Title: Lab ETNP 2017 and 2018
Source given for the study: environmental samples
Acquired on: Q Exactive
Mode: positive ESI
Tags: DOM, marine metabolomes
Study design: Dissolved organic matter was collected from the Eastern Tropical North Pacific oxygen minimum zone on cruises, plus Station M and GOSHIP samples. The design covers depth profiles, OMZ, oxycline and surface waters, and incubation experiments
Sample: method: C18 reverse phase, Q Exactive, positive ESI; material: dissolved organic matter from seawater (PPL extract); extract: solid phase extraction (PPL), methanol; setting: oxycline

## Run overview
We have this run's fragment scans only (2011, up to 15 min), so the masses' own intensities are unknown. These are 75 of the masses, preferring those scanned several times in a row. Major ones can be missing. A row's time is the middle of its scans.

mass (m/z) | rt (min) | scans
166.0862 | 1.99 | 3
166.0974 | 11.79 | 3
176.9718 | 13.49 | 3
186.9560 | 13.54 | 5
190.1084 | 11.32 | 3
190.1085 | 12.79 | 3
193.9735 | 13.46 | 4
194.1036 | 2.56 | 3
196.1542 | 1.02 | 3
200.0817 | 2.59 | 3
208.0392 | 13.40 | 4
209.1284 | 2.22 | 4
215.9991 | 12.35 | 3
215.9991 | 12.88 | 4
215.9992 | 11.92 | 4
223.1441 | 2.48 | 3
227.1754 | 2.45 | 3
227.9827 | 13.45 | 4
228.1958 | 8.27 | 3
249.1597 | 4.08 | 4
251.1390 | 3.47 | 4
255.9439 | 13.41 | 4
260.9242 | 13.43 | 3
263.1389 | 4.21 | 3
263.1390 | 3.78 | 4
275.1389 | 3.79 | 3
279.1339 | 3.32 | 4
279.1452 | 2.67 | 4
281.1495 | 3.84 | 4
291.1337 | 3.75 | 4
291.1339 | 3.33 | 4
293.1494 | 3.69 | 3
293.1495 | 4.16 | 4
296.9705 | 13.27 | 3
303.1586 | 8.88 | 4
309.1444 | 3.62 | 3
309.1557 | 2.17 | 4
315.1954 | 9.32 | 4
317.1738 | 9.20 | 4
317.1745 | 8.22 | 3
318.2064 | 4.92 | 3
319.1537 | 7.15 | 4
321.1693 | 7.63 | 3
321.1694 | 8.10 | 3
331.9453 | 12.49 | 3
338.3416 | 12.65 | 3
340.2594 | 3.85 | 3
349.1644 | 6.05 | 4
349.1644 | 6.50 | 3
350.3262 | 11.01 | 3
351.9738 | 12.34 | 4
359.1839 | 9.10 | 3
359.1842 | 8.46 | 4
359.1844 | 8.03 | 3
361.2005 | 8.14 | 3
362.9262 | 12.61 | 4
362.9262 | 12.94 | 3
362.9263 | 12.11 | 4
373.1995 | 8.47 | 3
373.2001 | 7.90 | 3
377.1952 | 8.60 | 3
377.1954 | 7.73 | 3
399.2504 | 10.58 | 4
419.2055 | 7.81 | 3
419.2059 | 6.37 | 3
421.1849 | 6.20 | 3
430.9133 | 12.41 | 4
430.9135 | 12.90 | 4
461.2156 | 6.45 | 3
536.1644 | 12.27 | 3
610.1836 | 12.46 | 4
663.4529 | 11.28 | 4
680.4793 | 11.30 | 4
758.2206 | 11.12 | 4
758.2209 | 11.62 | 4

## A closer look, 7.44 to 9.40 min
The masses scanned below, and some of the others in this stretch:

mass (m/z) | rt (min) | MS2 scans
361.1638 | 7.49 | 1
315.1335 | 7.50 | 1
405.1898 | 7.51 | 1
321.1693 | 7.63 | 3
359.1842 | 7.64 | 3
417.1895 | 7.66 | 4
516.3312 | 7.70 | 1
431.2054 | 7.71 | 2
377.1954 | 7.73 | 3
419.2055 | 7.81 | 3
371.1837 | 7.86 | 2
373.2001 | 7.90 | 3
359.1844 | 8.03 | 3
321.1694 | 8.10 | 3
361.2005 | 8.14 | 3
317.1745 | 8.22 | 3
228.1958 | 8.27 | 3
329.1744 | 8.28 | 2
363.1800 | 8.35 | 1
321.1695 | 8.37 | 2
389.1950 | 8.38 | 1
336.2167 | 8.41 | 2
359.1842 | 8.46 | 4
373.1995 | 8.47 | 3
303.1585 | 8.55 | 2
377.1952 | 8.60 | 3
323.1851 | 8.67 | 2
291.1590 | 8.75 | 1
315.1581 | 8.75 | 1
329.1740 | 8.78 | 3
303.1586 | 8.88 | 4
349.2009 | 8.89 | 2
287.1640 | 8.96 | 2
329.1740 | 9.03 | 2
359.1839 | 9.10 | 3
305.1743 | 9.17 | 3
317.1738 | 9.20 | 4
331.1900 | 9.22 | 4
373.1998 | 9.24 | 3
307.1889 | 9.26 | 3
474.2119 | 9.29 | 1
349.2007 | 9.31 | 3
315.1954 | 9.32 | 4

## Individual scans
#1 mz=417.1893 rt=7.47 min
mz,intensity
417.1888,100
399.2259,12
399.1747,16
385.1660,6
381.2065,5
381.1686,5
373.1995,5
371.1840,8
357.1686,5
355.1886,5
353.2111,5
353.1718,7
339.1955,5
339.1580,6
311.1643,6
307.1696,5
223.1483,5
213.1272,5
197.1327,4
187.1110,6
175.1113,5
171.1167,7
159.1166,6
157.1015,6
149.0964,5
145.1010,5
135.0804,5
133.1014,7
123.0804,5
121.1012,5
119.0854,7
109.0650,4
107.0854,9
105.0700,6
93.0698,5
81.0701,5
Tentative composition C23H29O7+. Estimated probability 0.58.
Peaks:
81.0701 = C6H9+
93.0698 = C7H9+
105.0700 = C8H9+
107.0854 = C8H11+
109.0650 = C7H9O+
119.0854 = C9H11+
121.1012 = C9H13+
123.0804 = C8H11O+
133.1014 = C10H13+
135.0804 = C9H11O+
145.1010 = C11H13+
149.0964 = C10H13O+
157.1015 = C12H13+
159.1166 = C12H15+
171.1167 = C13H15+
175.1113 = C12H15O+
187.1110 = C13H15O+
197.1327 = C15H17+
213.1272 = C15H17O+
223.1483 = C17H19+
307.1696 = C21H23O2+
311.1643 = C20H23O3+
339.1580 = C21H23O4+ (C2H6O3 lost)
339.1955 = C22H27O3+ (CH2O4 lost)
357.1686 = C21H25O5+ (C2H4O2 lost)
371.1840 = C22H27O5+ (CH2O2 lost)
373.1995 = C22H29O5+ (CO2 lost)
381.1686 = C23H25O5+ (2 H2O lost)
385.1660 = C22H25O6+ (CH4O lost)
417.1888 = C23H29O7+ precursor

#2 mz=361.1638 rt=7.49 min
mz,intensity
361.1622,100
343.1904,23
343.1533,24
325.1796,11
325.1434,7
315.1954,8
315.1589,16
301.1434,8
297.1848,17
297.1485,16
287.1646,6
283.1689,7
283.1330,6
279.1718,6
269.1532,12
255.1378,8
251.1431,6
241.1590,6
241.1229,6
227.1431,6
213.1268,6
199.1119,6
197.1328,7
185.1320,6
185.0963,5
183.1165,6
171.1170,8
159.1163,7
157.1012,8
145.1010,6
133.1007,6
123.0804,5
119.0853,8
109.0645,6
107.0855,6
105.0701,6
Precursor loses H2O to 343.1533, CH2O2 to 315.1589, C2H4O2 to 301.1434, CH2O2 + H2O to 297.1485. By mass alone: 171.1170 C13H15+, 159.1163 C12H15+, 157.1012 C12H13+, 145.1010 C11H13+, 133.1007 C10H13+, 123.0804 C8H11O+, 119.0853 C9H11+, 109.0645 C7H9O+, 107.0855 C8H11+, 105.0701 C8H9+.

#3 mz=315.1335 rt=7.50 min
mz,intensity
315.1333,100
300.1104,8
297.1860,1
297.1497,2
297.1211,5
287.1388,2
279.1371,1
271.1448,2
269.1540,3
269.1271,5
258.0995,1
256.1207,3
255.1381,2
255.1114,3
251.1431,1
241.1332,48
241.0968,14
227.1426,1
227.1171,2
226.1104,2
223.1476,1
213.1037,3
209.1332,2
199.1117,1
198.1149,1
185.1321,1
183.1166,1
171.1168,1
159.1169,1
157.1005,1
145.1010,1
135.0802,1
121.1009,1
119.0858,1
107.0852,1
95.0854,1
C17H19N2O4+; most likely C17H18N2O4 as [M+H]+. No structure assigned. Estimated probability 0.99.
Peaks:
227.1171 = C14H15N2O+ (C3H4O3 lost)
241.0968 = C14H13N2O2+ (C3H6O2 lost)
241.1332 = C15H17N2O+ (C2H2O3 lost)
287.1388 = C16H19N2O3+ (CO lost)
300.1104 = C16H16N2O4+•
315.1333 = C17H19N2O4+ precursor

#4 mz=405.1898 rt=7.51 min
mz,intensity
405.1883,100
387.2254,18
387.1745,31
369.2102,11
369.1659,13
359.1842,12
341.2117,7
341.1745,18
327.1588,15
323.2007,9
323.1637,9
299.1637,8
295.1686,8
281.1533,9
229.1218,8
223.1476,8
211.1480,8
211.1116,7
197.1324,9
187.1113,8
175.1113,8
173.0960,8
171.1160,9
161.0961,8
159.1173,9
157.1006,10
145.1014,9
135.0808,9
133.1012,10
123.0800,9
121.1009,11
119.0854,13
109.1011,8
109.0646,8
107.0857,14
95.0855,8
Precursor loses CH2O2 to 359.1842, CH2O2 + H2O to 341.1745. By mass alone: 159.1173 C12H15+, 157.1006 C12H13+, 145.1014 C11H13+, 135.0808 C9H11O+, 133.1012 C10H13+, 121.1009 C9H13+, 119.0854 C9H11+, 109.1011 C8H13+, 109.0646 C7H9O+, 107.0857 C8H11+, 95.0855 C7H11+.

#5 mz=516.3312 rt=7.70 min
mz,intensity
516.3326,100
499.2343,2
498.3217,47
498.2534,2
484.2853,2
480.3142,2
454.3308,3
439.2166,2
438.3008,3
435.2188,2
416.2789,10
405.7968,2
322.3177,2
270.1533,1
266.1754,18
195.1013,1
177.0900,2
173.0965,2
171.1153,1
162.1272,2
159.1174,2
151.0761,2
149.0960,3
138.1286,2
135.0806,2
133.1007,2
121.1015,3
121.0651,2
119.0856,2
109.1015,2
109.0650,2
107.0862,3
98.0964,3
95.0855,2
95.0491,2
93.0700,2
Composition C30H46NO6+; not identified further. Estimated probability 1.00.
Peaks:
95.0491 = C6H7O+
95.0855 = C7H11+
98.0964 = C6H12N+
107.0862 = C8H11+
109.0650 = C7H9O+
109.1015 = C8H13+
121.1015 = C9H13+
149.0960 = C10H13O+
159.1174 = C12H15+
266.1754 = C15H24NO3+
416.2789 = C25H38NO4+
438.3008 = C28H40NO3+ (C2H6O3 lost)
454.3308 = C29H44NO3+ (CH2O3 lost)
498.3217 = C30H44NO5+ (H2O lost)
516.3326 = C30H46NO6+ precursor

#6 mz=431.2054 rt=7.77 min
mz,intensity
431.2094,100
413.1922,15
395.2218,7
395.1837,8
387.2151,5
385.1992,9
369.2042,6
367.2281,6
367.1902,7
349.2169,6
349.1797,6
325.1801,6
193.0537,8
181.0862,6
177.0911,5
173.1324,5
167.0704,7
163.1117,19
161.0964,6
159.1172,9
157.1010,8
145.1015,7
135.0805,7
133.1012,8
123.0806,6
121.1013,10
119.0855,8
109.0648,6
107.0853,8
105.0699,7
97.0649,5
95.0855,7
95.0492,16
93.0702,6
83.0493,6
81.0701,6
Formula candidates: C22H32NaO7+, score 0.11. Precursor loses 2 H2O to 395.1837, CO2 to 387.2151, CH2O2 to 385.1992, CH2O2 + H2O to 367.1902. By mass alone: 173.1324 C13H17+, 163.1117 C11H15O+, 159.1172 C12H15+, 157.1010 C12H13+, 145.1015 C11H13+, 135.0805 C9H11O+, 133.1012 C10H13+, 123.0806 C8H11O+, 121.1013 C9H13+, 119.0855 C9H11+, 109.0648 C7H9O+, 107.0853 C8H11+, 105.0699 C8H9+, 97.0649 C6H9O+, 95.0855 C7H11+, 95.0492 C6H7O+, 93.0702 C7H9+, 83.0493 C5H7O+, 81.0701 C6H9+.

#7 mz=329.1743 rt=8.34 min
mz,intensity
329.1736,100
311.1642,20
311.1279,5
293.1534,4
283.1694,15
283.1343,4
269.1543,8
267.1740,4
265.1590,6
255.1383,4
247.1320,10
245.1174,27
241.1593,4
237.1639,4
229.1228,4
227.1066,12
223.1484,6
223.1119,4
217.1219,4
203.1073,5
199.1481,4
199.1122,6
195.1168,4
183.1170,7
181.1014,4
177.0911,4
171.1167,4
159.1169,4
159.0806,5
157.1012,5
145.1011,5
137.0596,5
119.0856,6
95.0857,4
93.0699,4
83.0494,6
Composition C20H25O4+; not identified further. Estimated probability 1.00.
Peaks:
83.0494 = C5H7O+
93.0699 = C7H9+
95.0857 = C7H11+
119.0856 = C9H11+
137.0596 = C8H9O2+
145.1011 = C11H13+
157.1012 = C12H13+
159.0806 = C11H11O+
159.1169 = C12H15+
171.1167 = C13H15+
177.0911 = C11H13O2+
181.1014 = C14H13+
183.1170 = C14H15+
195.1168 = C15H15+
199.1122 = C14H15O+
199.1481 = C15H19+
203.1073 = C13H15O2+
217.1219 = C14H17O2+
223.1119 = C16H15O+
223.1484 = C17H19+
227.1066 = C15H15O2+
229.1228 = C15H17O2+
237.1639 = C18H21+ (C2H4O4 lost)
241.1593 = C17H21O+ (C3H4O3 lost)
245.1174 = C15H17O3+ (C5H8O lost)
247.1320 = C15H19O3+ (C5H6O lost)
255.1383 = C17H19O2+ (C3H6O2 lost)
265.1590 = C19H21O+ (CH2O2 + H2O lost)
267.1740 = C19H23O+ (CH2O3 lost)
269.1543 = C18H21O2+ (C2H4O2 lost)
283.1694 = C19H23O2+ (CH2O2 lost)
293.1534 = C20H21O2+ (2 H2O lost)
311.1642 = C20H23O3+ (H2O lost)
329.1736 = C20H25O4+ precursor

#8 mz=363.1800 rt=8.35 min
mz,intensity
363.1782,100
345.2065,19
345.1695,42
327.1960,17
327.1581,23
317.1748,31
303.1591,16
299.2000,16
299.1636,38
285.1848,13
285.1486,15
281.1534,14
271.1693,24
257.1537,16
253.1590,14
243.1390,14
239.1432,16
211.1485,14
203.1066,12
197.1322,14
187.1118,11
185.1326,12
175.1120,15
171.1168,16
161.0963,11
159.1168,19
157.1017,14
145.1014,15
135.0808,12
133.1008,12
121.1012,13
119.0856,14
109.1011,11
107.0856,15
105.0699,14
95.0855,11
C20H27O6+; most likely C20H26O6 as [M+H]+. No structure assigned. Estimated probability 0.92.
Peaks:
95.0855 = C7H11+
105.0699 = C8H9+
107.0856 = C8H11+
109.1011 = C8H13+
119.0856 = C9H11+
121.1012 = C9H13+
133.1008 = C10H13+
135.0808 = C9H11O+
145.1014 = C11H13+
157.1017 = C12H13+
159.1168 = C12H15+
161.0963 = C11H13O+
171.1168 = C13H15+
175.1120 = C12H15O+
185.1326 = C14H17+
187.1118 = C13H15O+
197.1322 = C15H17+
203.1066 = C13H15O2+
211.1485 = C16H19+
239.1432 = C17H19O+
253.1590 = C18H21O+
257.1537 = C17H21O2+
271.1693 = C18H23O2+ (C2H4O4 lost)
281.1534 = C19H21O2+
285.1486 = C18H21O3+ (C2H6O3 lost)
285.1848 = C19H25O2+ (CH2O4 lost)
299.1636 = C19H23O3+ (CH2O2 + H2O lost)
303.1591 = C18H23O4+ (C2H4O2 lost)
317.1748 = C19H25O4+ (CH2O2 lost)
327.1581 = C20H23O4+ (2 H2O lost)
345.1695 = C20H25O5+ (H2O lost)
363.1782 = C20H27O6+ precursor

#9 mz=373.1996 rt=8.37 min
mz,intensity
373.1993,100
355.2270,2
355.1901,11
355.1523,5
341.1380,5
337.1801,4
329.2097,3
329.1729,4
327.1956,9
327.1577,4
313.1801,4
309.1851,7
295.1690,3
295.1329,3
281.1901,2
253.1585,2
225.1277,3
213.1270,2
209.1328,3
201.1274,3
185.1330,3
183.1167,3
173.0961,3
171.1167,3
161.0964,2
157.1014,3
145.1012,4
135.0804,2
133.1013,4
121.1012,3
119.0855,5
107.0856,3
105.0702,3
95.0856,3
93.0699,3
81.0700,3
Composition C22H29O5+; not identified further. Estimated probability 1.00.
Peaks:
81.0700 = C6H9+
93.0699 = C7H9+
95.0856 = C7H11+
105.0702 = C8H9+
107.0856 = C8H11+
119.0855 = C9H11+
121.1012 = C9H13+
133.1013 = C10H13+
135.0804 = C9H11O+
145.1012 = C11H13+
157.1014 = C12H13+
161.0964 = C11H13O+
171.1167 = C13H15+
173.0961 = C12H13O+
183.1167 = C14H15+
185.1330 = C14H17+
201.1274 = C14H17O+
209.1328 = C16H17+
213.1270 = C15H17O+
225.1277 = C16H17O+
253.1585 = C18H21O+
281.1901 = C20H25O+ (C2H4O4 lost)
295.1329 = C19H19O3+
295.1690 = C20H23O2+ (C2H6O3 lost)
309.1851 = C21H25O2+ (CH2O2 + H2O lost)
313.1801 = C20H25O3+ (C2H4O2 lost)
327.1956 = C21H27O3+ (CH2O2 lost)
337.1801 = C22H25O3+ (2 H2O lost)
355.1901 = C22H27O4+ (H2O lost)
373.1993 = C22H29O5+ precursor

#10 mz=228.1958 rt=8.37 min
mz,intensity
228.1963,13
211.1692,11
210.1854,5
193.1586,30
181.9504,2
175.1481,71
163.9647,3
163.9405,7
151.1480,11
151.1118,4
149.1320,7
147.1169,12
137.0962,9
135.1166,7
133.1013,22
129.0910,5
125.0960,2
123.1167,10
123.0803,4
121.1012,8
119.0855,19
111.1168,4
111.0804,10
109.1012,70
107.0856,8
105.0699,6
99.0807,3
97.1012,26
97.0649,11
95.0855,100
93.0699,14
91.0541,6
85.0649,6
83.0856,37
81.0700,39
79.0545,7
Composition C13H26NO2+; not identified further. Estimated probability 1.00.
Peaks:
79.0545 = C6H7+
81.0700 = C6H9+
83.0856 = C6H11+
85.0649 = C5H9O+
91.0541 = C7H7+
93.0699 = C7H9+
95.0855 = C7H11+
97.0649 = C6H9O+
97.1012 = C7H13+
105.0699 = C8H9+
107.0856 = C8H11+
109.1012 = C8H13+
111.0804 = C7H11O+
119.0855 = C9H11+
121.1012 = C9H13+
123.0803 = C8H11O+
123.1167 = C9H15+
129.0910 = C7H13O2+ (C6H13N lost)
133.1013 = C10H13+
135.1166 = C10H15+
147.1169 = C11H15+
149.1320 = C11H17+
151.1480 = C11H19+ (C2H7NO2 lost)
175.1481 = C13H19+ (2 H2O + NH3 lost)
193.1586 = C13H21O+ (H2O + NH3 lost)
210.1854 = C13H24NO+ (H2O lost)
211.1692 = C13H23O2+ (NH3 lost)
228.1963 = C13H26NO2+ precursor

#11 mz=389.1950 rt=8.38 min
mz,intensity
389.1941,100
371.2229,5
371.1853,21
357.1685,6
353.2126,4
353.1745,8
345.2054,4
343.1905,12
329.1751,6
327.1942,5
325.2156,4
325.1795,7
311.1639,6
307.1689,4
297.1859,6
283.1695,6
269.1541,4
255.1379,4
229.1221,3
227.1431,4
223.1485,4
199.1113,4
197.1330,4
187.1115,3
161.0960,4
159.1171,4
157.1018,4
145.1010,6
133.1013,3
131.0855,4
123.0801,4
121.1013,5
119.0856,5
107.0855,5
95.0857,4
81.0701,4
Composition C22H29O6+; not identified further. Estimated probability 1.00.
Peaks:
81.0701 = C6H9+
95.0857 = C7H11+
107.0855 = C8H11+
119.0856 = C9H11+
121.1013 = C9H13+
123.0801 = C8H11O+
131.0855 = C10H11+
133.1013 = C10H13+
145.1010 = C11H13+
157.1018 = C12H13+
159.1171 = C12H15+
161.0960 = C11H13O+
187.1115 = C13H15O+
197.1330 = C15H17+
199.1113 = C14H15O+
223.1485 = C17H19+
227.1431 = C16H19O+
229.1221 = C15H17O2+
255.1379 = C17H19O2+
269.1541 = C18H21O2+
283.1695 = C19H23O2+
297.1859 = C20H25O2+ (C2H4O4 lost)
307.1689 = C21H23O2+
311.1639 = C20H23O3+ (C2H6O3 lost)
325.1795 = C21H25O3+ (CH2O2 + H2O lost)
327.1942 = C21H27O3+ (CH2O3 lost)
329.1751 = C20H25O4+ (C2H4O2 lost)
343.1905 = C21H27O4+ (CH2O2 lost)
345.2054 = C21H29O4+ (CO2 lost)
353.1745 = C22H25O4+ (2 H2O lost)
357.1685 = C21H25O5+ (CH4O lost)
371.1853 = C22H27O5+ (H2O lost)
389.1941 = C22H29O6+ precursor

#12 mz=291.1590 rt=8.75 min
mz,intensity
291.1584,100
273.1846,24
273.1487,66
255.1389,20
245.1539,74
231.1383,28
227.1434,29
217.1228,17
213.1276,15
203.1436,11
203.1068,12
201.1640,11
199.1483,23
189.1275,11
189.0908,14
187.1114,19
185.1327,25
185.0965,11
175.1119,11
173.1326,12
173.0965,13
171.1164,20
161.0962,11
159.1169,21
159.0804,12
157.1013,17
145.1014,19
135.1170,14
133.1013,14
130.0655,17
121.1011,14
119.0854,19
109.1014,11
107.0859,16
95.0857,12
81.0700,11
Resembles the [M+H]+ spectrum of parthenolide (C=C1C(=O)OC2C1CCC(C)=CCCC1(C)OC21, m/z 249.1485); the precursor differs by +C2H2O. That gives C17H22O4 ([M+H]+). Treat the relationship as a lead only.
Peaks:
81.0700 = C6H9+
95.0857 = C7H11+
107.0859 = C8H11+
109.1014 = C8H13+
119.0854 = C9H11+
121.1011 = C9H13+
133.1013 = C10H13+
145.1014 = C11H13+
157.1013 = C12H13+
159.0804 = C11H11O+
159.1169 = C12H15+
161.0962 = C11H13O+
171.1164 = C13H15+
173.0965 = C12H13O+
175.1119 = C12H15O+
185.0965 = C13H13O+
185.1327 = C14H17+
187.1114 = C13H15O+
189.0908 = C12H13O2+
189.1275 = C13H17O+
203.1068 = C13H15O2+ (C4H8O2 lost)
203.1436 = C14H19O+ (C3H4O3 lost)
213.1276 = C15H17O+ (C2H6O3 lost)
217.1228 = C14H17O2+ (C3H6O2 lost)
227.1434 = C16H19O+ (CH2O2 + H2O lost)
231.1383 = C15H19O2+ (C2H4O2 lost)
245.1539 = C16H21O2+ (CH2O2 lost)
255.1389 = C17H19O2+ (2 H2O lost)
273.1487 = C17H21O3+ (H2O lost)
291.1584 = C17H23O4+ precursor

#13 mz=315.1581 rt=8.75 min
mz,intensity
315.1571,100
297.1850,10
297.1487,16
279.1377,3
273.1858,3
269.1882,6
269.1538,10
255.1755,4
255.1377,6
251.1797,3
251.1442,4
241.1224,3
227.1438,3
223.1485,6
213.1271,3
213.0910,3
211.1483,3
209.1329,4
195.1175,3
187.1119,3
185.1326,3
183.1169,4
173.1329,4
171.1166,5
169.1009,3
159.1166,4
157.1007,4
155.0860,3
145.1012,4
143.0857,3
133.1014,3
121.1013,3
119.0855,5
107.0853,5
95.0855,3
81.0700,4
Precursor loses H2O to 297.1487, CH2O2 to 269.1538, C2H4O2 to 255.1377, C5H8O4 to 183.1169. By mass alone: 173.1329 C13H17+, 171.1166 C13H15+, 169.1009 C13H13+, 159.1166 C12H15+, 157.1007 C12H13+, 155.0860 C12H11+, 145.1012 C11H13+, 143.0857 C11H11+, 133.1014 C10H13+, 121.1013 C9H13+, 119.0855 C9H11+, 107.0853 C8H11+, 95.0855 C7H11+, 81.0700 C6H9+.

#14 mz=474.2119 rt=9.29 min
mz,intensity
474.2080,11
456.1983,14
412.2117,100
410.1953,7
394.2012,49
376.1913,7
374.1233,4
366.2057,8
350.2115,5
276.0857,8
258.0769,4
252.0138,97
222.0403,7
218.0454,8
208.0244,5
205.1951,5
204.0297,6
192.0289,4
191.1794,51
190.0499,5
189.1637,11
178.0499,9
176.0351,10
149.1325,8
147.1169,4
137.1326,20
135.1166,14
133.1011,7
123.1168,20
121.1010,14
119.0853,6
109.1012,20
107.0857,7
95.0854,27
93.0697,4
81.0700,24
Composition C25H32NO8+; not identified further. Estimated probability 1.00. Likely class: Naphthopyrans.
Peaks:
81.0700 = C6H9+
93.0697 = C7H9+
95.0854 = C7H11+
107.0857 = C8H11+
109.1012 = C8H13+
119.0853 = C9H11+
121.1010 = C9H13+
123.1168 = C9H15+
133.1011 = C10H13+
135.1166 = C10H15+
137.1326 = C10H17+
147.1169 = C11H15+
149.1325 = C11H17+
176.0351 = C9H6NO3+
178.0499 = C9H8NO3+
189.1637 = C14H21+
190.0499 = C10H8NO3+
191.1794 = C14H23+
192.0289 = C9H6NO4+
204.0297 = C10H6NO4+
205.1951 = C15H25+
208.0244 = C9H6NO5+
218.0454 = C11H8NO4+
222.0403 = C10H8NO5+
252.0138 = C10H6NO7+
276.0857 = C14H14NO5+
350.2115 = C23H28NO2+
366.2057 = C23H28NO3+
376.1913 = C24H26NO3+
394.2012 = C24H28NO4+ (CH4O4 lost)
410.1953 = C24H28NO5+ (CH2O2 + H2O lost)
412.2117 = C24H30NO5+ (CH2O3 lost)
474.2080 = C25H32NO8+ precursor

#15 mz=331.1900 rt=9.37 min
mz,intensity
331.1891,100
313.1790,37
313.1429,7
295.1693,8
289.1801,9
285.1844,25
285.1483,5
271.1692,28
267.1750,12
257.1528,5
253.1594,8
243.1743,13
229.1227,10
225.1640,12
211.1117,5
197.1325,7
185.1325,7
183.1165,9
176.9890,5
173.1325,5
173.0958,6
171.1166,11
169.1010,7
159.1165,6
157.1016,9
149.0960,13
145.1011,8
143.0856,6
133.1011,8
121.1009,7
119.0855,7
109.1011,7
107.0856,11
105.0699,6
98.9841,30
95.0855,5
Composition C20H27O4+; not identified further. Estimated probability 1.00.
Peaks:
95.0855 = C7H11+
105.0699 = C8H9+
107.0856 = C8H11+
109.1011 = C8H13+
119.0855 = C9H11+
121.1009 = C9H13+
133.1011 = C10H13+
143.0856 = C11H11+
145.1011 = C11H13+
149.0960 = C10H13O+
157.1016 = C12H13+
159.1165 = C12H15+
169.1010 = C13H13+
171.1166 = C13H15+
173.0958 = C12H13O+
173.1325 = C13H17+
183.1165 = C14H15+
185.1325 = C14H17+
197.1325 = C15H17+
211.1117 = C15H15O+
225.1640 = C17H21+
229.1227 = C15H17O2+
243.1743 = C17H23O+ (C3H4O3 lost)
253.1594 = C18H21O+ (C2H6O3 lost)
257.1528 = C17H21O2+ (C3H6O2 lost)
267.1750 = C19H23O+ (CH2O2 + H2O lost)
271.1692 = C18H23O2+ (C2H4O2 lost)
285.1483 = C18H21O3+ (C2H6O lost)
285.1844 = C19H25O2+ (CH2O2 lost)
289.1801 = C18H25O3+ (C2H2O lost)
295.1693 = C20H23O2+ (2 H2O lost)
313.1790 = C20H25O3+ (H2O lost)
331.1891 = C20H27O4+ precursor

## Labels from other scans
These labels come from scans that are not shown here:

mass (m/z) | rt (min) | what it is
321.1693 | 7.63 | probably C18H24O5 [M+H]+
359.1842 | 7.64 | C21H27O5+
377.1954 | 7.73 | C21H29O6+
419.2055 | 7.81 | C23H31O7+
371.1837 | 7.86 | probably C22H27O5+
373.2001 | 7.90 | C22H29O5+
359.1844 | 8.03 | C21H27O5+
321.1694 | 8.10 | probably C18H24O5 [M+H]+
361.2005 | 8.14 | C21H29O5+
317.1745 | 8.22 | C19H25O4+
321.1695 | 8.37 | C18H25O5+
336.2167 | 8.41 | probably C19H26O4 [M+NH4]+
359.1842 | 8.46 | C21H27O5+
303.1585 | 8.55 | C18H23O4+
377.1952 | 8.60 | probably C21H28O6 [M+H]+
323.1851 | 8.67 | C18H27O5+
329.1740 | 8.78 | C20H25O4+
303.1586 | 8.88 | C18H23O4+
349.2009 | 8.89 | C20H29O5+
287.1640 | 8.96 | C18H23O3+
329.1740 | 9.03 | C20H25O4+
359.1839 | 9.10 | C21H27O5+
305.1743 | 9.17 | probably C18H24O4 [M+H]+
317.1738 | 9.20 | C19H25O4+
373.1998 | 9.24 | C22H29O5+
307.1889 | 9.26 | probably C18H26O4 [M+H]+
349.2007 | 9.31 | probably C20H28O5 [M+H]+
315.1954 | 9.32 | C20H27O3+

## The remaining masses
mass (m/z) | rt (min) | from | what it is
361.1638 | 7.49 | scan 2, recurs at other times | unknown (perhaps background, or a peak's tail)
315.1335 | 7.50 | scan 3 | probably C17H18N2O4 [M+H]+
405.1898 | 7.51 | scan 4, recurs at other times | unknown (perhaps background, or a peak's tail)
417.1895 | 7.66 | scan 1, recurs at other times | tentatively C23H29O7+ (perhaps background, or a peak's tail)
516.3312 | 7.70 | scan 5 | C30H46NO6+
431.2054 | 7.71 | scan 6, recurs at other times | unknown (perhaps background, or a peak's tail)
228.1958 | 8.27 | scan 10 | C13H26NO2+
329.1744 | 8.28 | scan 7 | C20H25O4+
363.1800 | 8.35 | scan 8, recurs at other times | probably C20H26O6 [M+H]+ (perhaps background, or a peak's tail)
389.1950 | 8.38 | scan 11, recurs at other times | C22H29O6+ (perhaps background, or a peak's tail)
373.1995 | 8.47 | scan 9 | C22H29O5+
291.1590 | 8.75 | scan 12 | probably C17H22O4 [M+H]+
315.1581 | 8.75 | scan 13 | unknown
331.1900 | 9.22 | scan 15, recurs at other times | C20H27O4+ (perhaps background, or a peak's tail)
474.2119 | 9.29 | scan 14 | C25H32NO8+